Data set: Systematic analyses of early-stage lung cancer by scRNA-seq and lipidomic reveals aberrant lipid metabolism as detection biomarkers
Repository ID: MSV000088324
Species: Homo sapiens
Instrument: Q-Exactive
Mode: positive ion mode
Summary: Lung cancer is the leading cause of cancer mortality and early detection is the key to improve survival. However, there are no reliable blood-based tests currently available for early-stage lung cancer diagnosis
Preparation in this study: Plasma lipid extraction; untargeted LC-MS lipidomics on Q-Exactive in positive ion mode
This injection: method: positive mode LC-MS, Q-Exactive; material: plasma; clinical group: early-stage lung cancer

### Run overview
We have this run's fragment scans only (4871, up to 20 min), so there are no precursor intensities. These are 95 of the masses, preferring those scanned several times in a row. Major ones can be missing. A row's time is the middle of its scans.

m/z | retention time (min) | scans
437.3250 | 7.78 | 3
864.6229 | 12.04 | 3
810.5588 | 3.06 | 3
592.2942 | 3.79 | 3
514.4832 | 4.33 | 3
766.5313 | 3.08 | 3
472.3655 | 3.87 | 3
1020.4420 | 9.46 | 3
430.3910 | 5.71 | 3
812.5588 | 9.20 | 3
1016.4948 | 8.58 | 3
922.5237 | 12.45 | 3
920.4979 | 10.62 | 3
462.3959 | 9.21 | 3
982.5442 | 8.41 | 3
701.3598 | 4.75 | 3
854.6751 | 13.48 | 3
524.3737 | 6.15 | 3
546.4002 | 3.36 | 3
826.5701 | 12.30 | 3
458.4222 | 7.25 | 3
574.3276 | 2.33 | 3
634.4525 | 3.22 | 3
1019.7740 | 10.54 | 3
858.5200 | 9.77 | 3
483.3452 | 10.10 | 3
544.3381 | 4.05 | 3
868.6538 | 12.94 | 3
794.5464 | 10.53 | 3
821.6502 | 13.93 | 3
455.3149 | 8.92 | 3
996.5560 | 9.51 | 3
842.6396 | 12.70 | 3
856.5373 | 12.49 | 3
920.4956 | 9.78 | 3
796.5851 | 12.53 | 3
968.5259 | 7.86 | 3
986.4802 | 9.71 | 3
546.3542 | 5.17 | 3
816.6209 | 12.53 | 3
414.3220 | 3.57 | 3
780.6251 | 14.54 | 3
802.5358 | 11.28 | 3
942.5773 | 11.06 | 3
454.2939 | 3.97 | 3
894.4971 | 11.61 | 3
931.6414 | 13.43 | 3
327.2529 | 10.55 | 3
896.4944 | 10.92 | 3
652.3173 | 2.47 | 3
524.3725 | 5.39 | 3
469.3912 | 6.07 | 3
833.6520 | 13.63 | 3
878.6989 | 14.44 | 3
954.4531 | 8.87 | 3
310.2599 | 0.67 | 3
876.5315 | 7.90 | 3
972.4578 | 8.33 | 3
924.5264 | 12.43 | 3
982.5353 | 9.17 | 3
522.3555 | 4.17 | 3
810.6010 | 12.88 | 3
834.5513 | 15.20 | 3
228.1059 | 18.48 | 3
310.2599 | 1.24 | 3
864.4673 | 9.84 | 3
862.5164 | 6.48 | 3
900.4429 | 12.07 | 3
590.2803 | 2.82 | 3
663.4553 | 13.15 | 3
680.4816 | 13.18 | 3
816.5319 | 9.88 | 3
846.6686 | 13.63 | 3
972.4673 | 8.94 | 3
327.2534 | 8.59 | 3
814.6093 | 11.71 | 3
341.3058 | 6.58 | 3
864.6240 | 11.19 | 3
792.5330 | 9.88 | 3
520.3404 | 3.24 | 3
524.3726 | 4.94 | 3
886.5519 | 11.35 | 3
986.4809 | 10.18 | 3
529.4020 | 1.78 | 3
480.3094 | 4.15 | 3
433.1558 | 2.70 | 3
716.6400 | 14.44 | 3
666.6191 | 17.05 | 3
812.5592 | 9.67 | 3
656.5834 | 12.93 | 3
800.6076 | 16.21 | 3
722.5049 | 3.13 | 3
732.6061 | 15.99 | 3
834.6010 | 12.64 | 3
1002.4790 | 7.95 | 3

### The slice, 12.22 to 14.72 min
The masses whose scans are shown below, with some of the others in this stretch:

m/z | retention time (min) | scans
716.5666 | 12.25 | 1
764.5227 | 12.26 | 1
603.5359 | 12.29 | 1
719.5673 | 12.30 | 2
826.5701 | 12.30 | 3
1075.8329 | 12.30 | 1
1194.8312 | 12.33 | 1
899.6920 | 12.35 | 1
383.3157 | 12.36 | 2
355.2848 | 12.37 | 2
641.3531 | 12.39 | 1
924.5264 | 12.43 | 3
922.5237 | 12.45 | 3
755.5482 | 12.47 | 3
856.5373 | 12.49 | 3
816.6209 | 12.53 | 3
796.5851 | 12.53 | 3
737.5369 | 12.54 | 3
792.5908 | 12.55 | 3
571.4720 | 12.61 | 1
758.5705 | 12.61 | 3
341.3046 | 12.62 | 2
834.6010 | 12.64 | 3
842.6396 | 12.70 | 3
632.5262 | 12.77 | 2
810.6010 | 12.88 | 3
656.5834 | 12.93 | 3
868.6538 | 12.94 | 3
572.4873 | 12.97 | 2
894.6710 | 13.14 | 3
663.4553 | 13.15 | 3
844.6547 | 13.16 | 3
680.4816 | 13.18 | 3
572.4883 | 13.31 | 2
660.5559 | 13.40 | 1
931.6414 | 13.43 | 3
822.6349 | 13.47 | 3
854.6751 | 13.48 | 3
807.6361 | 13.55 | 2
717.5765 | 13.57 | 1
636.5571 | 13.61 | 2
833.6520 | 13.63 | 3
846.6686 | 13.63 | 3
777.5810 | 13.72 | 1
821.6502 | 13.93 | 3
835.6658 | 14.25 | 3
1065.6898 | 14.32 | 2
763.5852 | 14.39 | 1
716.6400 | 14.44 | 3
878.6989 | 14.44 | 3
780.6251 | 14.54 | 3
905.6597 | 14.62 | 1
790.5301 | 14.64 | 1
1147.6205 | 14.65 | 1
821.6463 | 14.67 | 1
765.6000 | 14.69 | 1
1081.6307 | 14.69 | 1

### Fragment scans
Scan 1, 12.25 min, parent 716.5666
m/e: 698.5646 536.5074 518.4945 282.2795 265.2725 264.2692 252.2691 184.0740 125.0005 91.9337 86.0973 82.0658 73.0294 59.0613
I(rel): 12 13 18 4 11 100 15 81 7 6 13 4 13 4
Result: Neutral losses: C6H12O6 to 536.5074. Fragments with one fitting formula: 86.0973 C5H12N+, 73.0294 C3H5O2+. No formula scored well. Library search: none.

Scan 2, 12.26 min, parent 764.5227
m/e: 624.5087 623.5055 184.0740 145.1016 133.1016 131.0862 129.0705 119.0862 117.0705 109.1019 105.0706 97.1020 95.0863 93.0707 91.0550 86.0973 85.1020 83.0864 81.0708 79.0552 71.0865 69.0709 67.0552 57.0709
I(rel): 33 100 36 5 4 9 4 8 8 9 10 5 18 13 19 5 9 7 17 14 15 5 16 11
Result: Composition C43H75NO8P+; not identified further.
Assigned peaks: 184.0740 C5H15NO4P+; 145.1016 C11H13+; 133.1016 C10H13+; 131.0862 C10H11+; 129.0705 C10H9+; 119.0862 C9H11+; 117.0705 C9H9+; 109.1019 C8H13+; 105.0706 C8H9+; 97.1020 C7H13+; 95.0863 C7H11+; 93.0707 C7H9+; 91.0550 C7H7+; 86.0973 C5H12N+; 85.1020 C6H13+; 83.0864 C6H11+; 81.0708 C6H9+; 79.0552 C6H7+; 71.0865 C5H11+; 69.0709 C5H9+; 67.0552 C5H7+; 57.0709 C4H9+

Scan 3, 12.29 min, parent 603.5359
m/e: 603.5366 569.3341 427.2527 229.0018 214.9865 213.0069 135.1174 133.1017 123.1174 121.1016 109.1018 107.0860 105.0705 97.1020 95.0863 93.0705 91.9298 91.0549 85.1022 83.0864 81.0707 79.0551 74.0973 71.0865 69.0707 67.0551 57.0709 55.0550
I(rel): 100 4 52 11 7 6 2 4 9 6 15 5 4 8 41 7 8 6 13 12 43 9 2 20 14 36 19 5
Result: Best ion formula, uncertain: C39H71O4+.
Assigned peaks: 603.5366 precursor; 135.1174 C10H15+; 133.1017 C10H13+; 123.1174 C9H15+; 121.1016 C9H13+; 109.1018 C8H13+; 107.0860 C8H11+; 105.0705 C8H9+; 97.1020 C7H13+; 95.0863 C7H11+; 93.0705 C7H9+; 91.0549 C7H7+; 85.1022 C6H13+; 83.0864 C6H11+; 81.0707 C6H9+; 79.0551 C6H7+; 71.0865 C5H11+; 69.0707 C5H9+; 67.0551 C5H7+; 57.0709 C4H9+; 55.0550 C4H7+

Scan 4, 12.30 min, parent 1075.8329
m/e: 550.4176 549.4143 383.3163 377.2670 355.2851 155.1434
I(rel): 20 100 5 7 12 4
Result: Composition C62H116NaO12+; not identified further. Some main peaks are unassigned, so the spectrum may be mixed.

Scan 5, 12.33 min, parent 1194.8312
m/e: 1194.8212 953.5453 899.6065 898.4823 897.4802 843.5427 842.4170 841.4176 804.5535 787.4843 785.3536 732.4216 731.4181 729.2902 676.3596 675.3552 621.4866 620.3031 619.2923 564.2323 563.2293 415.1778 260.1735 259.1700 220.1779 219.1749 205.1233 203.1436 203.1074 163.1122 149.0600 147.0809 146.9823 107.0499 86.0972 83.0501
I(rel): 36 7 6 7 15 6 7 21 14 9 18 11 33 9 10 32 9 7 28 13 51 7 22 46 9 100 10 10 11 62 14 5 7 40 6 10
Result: Fragments with one fitting formula: 86.0972 C5H12N+, 83.0501 C5H7O+. No formula scored well. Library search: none.

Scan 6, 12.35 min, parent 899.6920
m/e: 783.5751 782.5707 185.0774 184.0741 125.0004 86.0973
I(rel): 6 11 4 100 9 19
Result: Likely the lipid PC 42:4;O (C50H92NO9P, [M+NH4]+).
Assigned peaks: 783.5751 C43H80N2O8P+; 782.5707 C44H81NO8P+; 184.0741 C5H15NO4P+; 125.0004 C2H6O4P+; 86.0973 C5H12N+

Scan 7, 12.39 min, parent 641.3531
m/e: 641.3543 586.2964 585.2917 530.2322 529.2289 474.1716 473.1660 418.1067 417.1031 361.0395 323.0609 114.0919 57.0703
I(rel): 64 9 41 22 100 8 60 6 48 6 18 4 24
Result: Neutral losses: C4H8 to 585.2917. Fragments with one fitting formula: 57.0703 C4H9+. No formula scored well. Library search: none.

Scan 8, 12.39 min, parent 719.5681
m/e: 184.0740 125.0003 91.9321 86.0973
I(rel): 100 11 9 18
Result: C39H80N2O7P+; most likely C39H79N2O7P as [M+H]+. No structure assigned.
Assigned peaks: 184.0740 C5H15NO4P+; 125.0003 C2H6O4P+; 86.0973 C5H12N+

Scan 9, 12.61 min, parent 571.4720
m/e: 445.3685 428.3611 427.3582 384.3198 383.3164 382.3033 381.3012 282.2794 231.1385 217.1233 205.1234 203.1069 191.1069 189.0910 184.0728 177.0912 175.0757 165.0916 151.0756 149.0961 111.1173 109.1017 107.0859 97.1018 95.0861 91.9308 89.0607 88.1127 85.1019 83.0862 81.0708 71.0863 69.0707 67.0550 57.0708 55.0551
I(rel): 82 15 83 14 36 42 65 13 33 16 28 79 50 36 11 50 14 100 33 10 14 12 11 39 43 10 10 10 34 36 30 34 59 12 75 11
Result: Tentative formulas, best first: C37H63O4+ 0.74. Under C37H63O4+: fragments: 445.3685 C29H49O3+, 427.3582 C29H47O2+, 383.3164 C23H43O4+, 381.3012 C23H41O4+, 231.1385 C15H19O2+, 217.1233 C14H17O2+, 205.1234 C13H17O2+, 203.1069 C13H15O2+, 191.1069 C12H15O2+, 189.0910 C12H13O2+, 177.0912 C11H13O2+, 175.0757 C11H11O2+, 165.0916 C10H13O2+, 151.0756 C9H11O2+, 149.0961 C10H13O+, 111.1173 C8H15+, 109.1017 C8H13+, 107.0859 C8H11+, 97.1018 C7H13+, 95.0861 C7H11+, 85.1019 C6H13+, 83.0862 C6H11+, 81.0708 C6H9+, 71.0863 C5H11+, 69.0707 C5H9+, 67.0550 C5H7+, 57.0708 C4H9+, 55.0551 C4H7+. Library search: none.

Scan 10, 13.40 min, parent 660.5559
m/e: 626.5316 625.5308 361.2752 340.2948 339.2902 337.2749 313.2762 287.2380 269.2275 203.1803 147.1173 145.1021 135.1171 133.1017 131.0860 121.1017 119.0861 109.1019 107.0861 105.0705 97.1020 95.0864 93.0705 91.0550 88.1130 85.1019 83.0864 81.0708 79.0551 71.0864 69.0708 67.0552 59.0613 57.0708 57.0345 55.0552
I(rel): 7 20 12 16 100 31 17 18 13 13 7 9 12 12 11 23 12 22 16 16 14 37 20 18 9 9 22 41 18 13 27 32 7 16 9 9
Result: Composition C41H74NO5+; not identified further. Class: Glycerolipids.
Assigned peaks: 361.2752 C23H37O3+; 339.2902 C21H39O3+; 337.2749 C21H37O3+; 313.2762 C19H37O3+; 287.2380 C20H31O+; 269.2275 C20H29+; 203.1803 C15H23+; 147.1173 C11H15+; 145.1021 C11H13+; 135.1171 C10H15+; 133.1017 C10H13+; 131.0860 C10H11+; 121.1017 C9H13+; 119.0861 C9H11+; 109.1019 C8H13+; 107.0861 C8H11+; 105.0705 C8H9+; 97.1020 C7H13+; 95.0864 C7H11+; 93.0705 C7H9+; 91.0550 C7H7+; 85.1019 C6H13+; 83.0864 C6H11+; 81.0708 C6H9+; 79.0551 C6H7+; 71.0864 C5H11+; 69.0708 C5H9+; 67.0552 C5H7+; 57.0708 C4H9+; 57.0345 C3H5O+; 55.0552 C4H7+

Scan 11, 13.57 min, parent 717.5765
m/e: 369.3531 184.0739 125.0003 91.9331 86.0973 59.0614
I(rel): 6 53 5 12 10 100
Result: Fragments with one fitting formula: 86.0973 C5H12N+, 59.0614 C2H7N2+. No formula scored well. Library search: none.

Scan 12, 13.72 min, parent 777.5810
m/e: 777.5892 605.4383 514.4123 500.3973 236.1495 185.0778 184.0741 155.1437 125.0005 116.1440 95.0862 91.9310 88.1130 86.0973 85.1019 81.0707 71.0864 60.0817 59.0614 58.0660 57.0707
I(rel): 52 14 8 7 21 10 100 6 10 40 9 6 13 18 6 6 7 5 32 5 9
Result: Fragments with one fitting formula: 116.1440 C7H18N+, 95.0862 C7H11+, 88.1130 C5H14N+, 86.0973 C5H12N+, 85.1019 C6H13+, 81.0707 C6H9+, 71.0864 C5H11+, 60.0817 C3H10N+, 59.0614 C2H7N2+, 58.0660 C3H8N+, 57.0707 C4H9+. No formula scored well. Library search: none.

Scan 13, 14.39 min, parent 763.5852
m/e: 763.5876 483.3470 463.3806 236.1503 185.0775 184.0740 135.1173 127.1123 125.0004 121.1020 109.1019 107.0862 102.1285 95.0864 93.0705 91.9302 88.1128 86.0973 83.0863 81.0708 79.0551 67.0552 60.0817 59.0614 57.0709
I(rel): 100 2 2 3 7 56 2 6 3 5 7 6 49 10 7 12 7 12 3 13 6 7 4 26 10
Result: Fragments with one fitting formula: 121.1020 C9H13+, 109.1019 C8H13+, 107.0862 C8H11+, 102.1285 C6H16N+, 95.0864 C7H11+, 93.0705 C7H9+, 88.1128 C5H14N+, 86.0973 C5H12N+, 81.0708 C6H9+, 79.0551 C6H7+, 67.0552 C5H7+, 60.0817 C3H10N+, 59.0614 C2H7N2+, 57.0709 C4H9+. No formula scored well. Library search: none.

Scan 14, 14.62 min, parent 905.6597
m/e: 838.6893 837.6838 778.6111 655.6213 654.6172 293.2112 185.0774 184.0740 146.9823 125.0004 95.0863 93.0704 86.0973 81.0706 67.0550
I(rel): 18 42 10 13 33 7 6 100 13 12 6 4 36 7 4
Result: Fragments with one fitting formula: 95.0863 C7H11+, 86.0973 C5H12N+, 81.0706 C6H9+. No formula scored well. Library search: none.

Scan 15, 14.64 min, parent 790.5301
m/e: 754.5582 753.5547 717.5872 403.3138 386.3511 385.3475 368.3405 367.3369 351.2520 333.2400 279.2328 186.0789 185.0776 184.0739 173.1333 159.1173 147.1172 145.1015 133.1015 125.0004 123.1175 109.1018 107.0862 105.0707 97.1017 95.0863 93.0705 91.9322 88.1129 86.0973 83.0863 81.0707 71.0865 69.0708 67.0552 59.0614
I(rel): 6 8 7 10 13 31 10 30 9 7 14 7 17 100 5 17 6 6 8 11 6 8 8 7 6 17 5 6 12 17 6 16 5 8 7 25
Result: Best ion formula, uncertain: C41H77NO11P+. A better scan would help confirm this.
Assigned peaks: 385.3475 C27H45O+; 367.3369 C27H43+; 279.2328 C18H31O2+; 184.0739 C5H15NO4P+; 173.1333 C13H17+; 159.1173 C12H15+; 147.1172 C11H15+; 145.1015 C11H13+; 133.1015 C10H13+; 125.0004 C2H6O4P+; 123.1175 C9H15+; 109.1018 C8H13+; 107.0862 C8H11+; 105.0707 C8H9+; 97.1017 C7H13+; 95.0863 C7H11+; 93.0705 C7H9+; 88.1129 C5H14N+; 86.0973 C5H12N+; 83.0863 C6H11+; 81.0707 C6H9+; 71.0865 C5H11+; 69.0708 C5H9+; 67.0552 C5H7+
Ranked candidates for C41H77NO11P [M+H]+: CCCCCCCCCCCCCCC(=O)OCC(COP(=O)(O)OCC[N+](C)(C)C)OC(=O)CC=CCC1C(O)CC(O)C1C=CC(O)CCCCC (5%); CCCCCCCCCCCCCCC(=O)OC(COC(=O)CC=CCC1C(O)CC(O)C1C=CC(O)CCCCC)COP(=O)(O)OCC[N+](C)(C)C (5%); CCCCCCCCCCCCCCCC(=O)OCC(COP(=O)(O)OCC[N+](C)(C)C)OC(=O)CCCCCCCC(C=CC=O)OC1CCCCO1 (3%); not listed (87%)

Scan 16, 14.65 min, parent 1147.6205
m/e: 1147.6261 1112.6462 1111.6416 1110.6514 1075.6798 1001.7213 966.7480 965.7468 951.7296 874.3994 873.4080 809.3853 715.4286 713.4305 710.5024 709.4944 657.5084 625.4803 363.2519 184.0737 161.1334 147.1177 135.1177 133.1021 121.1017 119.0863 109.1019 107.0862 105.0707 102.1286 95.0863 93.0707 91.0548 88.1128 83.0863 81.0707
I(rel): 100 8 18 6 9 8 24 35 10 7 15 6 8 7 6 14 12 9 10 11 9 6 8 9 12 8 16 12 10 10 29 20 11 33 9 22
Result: Fragments with one fitting formula: 161.1334 C12H17+, 147.1177 C11H15+, 135.1177 C10H15+, 133.1021 C10H13+, 121.1017 C9H13+, 119.0863 C9H11+, 109.1019 C8H13+, 107.0862 C8H11+, 105.0707 C8H9+, 102.1286 C6H16N+, 95.0863 C7H11+, 93.0707 C7H9+, 91.0548 C7H7+, 88.1128 C5H14N+, 83.0863 C6H11+, 81.0707 C6H9+. No formula scored well. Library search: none.

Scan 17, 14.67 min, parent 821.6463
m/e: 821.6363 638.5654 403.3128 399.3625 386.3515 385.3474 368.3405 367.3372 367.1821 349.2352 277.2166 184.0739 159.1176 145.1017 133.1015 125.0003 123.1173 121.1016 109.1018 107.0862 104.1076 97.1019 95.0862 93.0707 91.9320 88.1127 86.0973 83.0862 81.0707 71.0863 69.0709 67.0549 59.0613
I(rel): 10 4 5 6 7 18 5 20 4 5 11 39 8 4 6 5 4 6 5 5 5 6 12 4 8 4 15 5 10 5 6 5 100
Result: Fragments with one fitting formula: 159.1176 C12H15+, 133.1015 C10H13+, 121.1016 C9H13+, 109.1018 C8H13+, 107.0862 C8H11+, 104.1076 C5H14NO+, 97.1019 C7H13+, 95.0862 C7H11+, 86.0973 C5H12N+, 83.0862 C6H11+, 81.0707 C6H9+, 69.0709 C5H9+, 67.0549 C5H7+, 59.0613 C2H7N2+. No formula scored well. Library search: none.

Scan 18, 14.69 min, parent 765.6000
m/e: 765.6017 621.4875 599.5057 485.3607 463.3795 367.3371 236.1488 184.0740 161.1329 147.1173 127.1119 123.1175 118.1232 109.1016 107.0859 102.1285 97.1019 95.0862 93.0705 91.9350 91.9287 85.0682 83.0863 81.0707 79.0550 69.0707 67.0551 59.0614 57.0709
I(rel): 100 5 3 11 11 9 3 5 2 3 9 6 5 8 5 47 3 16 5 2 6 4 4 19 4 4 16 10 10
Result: Best ion formula, uncertain: C47H82NaO6+.
Assigned peaks: 765.6017 precursor; 621.4875 C39H66NaO4+; 485.3607 C29H50NaO4+; 161.1329 C12H17+; 147.1173 C11H15+; 127.1119 C8H15O+; 123.1175 C9H15+; 109.1016 C8H13+; 107.0859 C8H11+; 97.1019 C7H13+; 95.0862 C7H11+; 93.0705 C7H9+; 83.0863 C6H11+; 81.0707 C6H9+; 79.0550 C6H7+; 69.0707 C5H9+; 67.0551 C5H7+; 57.0709 C4H9+

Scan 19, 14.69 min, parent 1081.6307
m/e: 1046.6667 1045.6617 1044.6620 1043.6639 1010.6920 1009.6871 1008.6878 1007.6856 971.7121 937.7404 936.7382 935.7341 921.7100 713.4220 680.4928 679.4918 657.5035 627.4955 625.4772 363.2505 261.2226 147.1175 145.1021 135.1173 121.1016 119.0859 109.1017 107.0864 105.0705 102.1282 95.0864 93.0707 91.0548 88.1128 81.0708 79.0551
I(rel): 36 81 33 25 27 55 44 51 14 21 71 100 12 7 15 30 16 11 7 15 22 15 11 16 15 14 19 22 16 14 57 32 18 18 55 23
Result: Neutral losses: HCl to 1045.6617. Fragments with one fitting formula: 147.1175 C11H15+, 145.1021 C11H13+, 135.1173 C10H15+, 121.1016 C9H13+, 119.0859 C9H11+, 109.1017 C8H13+, 107.0864 C8H11+, 105.0705 C8H9+, 102.1282 C6H16N+, 95.0864 C7H11+, 93.0707 C7H9+, 91.0548 C7H7+, 88.1128 C5H14N+, 81.0708 C6H9+, 79.0551 C6H7+. No formula scored well. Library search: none.

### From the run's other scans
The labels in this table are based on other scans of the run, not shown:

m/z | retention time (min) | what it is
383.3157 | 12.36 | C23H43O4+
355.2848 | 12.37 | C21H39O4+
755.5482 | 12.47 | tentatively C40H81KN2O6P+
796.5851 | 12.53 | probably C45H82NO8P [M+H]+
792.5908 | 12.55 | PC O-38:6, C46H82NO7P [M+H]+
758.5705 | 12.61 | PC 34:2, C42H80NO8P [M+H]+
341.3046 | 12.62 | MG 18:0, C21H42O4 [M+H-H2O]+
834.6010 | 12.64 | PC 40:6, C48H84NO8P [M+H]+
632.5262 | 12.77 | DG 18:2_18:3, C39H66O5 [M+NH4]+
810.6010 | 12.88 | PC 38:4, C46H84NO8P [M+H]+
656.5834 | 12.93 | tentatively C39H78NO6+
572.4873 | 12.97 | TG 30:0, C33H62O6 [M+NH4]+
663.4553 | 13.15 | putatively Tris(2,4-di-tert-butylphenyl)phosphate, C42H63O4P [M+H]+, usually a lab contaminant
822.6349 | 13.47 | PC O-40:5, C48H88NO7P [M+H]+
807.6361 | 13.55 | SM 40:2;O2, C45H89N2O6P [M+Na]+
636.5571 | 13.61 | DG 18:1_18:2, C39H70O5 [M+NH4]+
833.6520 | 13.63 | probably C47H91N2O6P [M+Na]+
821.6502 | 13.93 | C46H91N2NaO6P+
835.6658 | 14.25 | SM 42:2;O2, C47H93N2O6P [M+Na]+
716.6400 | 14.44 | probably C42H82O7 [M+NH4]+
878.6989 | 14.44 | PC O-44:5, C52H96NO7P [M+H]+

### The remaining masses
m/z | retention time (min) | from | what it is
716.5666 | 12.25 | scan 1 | unknown
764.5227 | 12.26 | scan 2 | C43H75NO8P+
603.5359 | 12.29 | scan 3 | tentatively C39H71O4+
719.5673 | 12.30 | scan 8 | probably C39H79N2O7P [M+H]+
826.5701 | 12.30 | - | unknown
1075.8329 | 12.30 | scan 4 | probably C62H116NaO12+ (the spectrum may be mixed)
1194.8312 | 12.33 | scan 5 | unknown
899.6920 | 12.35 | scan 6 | likely PC 42:4;O, C50H92NO9P [M+NH4]+
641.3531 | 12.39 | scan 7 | unknown
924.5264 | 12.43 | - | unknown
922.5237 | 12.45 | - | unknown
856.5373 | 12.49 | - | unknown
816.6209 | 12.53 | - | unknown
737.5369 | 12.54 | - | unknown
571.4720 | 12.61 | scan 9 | unknown
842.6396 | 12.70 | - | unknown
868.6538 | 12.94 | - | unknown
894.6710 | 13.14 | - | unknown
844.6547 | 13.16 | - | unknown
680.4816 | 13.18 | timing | probably [M+NH4]+ of the molecule that gives 663.4553 (putatively Tris(2,4-di-tert-butylphenyl)phosphate), usually a lab contaminant
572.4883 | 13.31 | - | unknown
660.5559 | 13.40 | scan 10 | C41H74NO5+
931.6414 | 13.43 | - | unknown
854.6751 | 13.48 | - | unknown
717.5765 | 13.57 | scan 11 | unknown
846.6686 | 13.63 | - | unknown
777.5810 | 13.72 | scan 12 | unknown
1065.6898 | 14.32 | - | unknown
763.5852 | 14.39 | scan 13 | unknown
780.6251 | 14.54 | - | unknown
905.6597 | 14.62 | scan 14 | unknown
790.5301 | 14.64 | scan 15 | tentatively C41H77NO11P+
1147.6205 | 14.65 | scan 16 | unknown
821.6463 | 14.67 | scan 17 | unknown
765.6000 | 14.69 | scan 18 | tentatively C47H82NaO6+
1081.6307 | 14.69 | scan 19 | unknown

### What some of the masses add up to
- At 13.15 min, 2 masses probably come from one molecule, putatively Tris(2,4-di-tert-butylphenyl)phosphate (C42H63O4P), usually a lab contaminant: 663.4553 [M+H]+ and 680.4816 [M+NH4]+.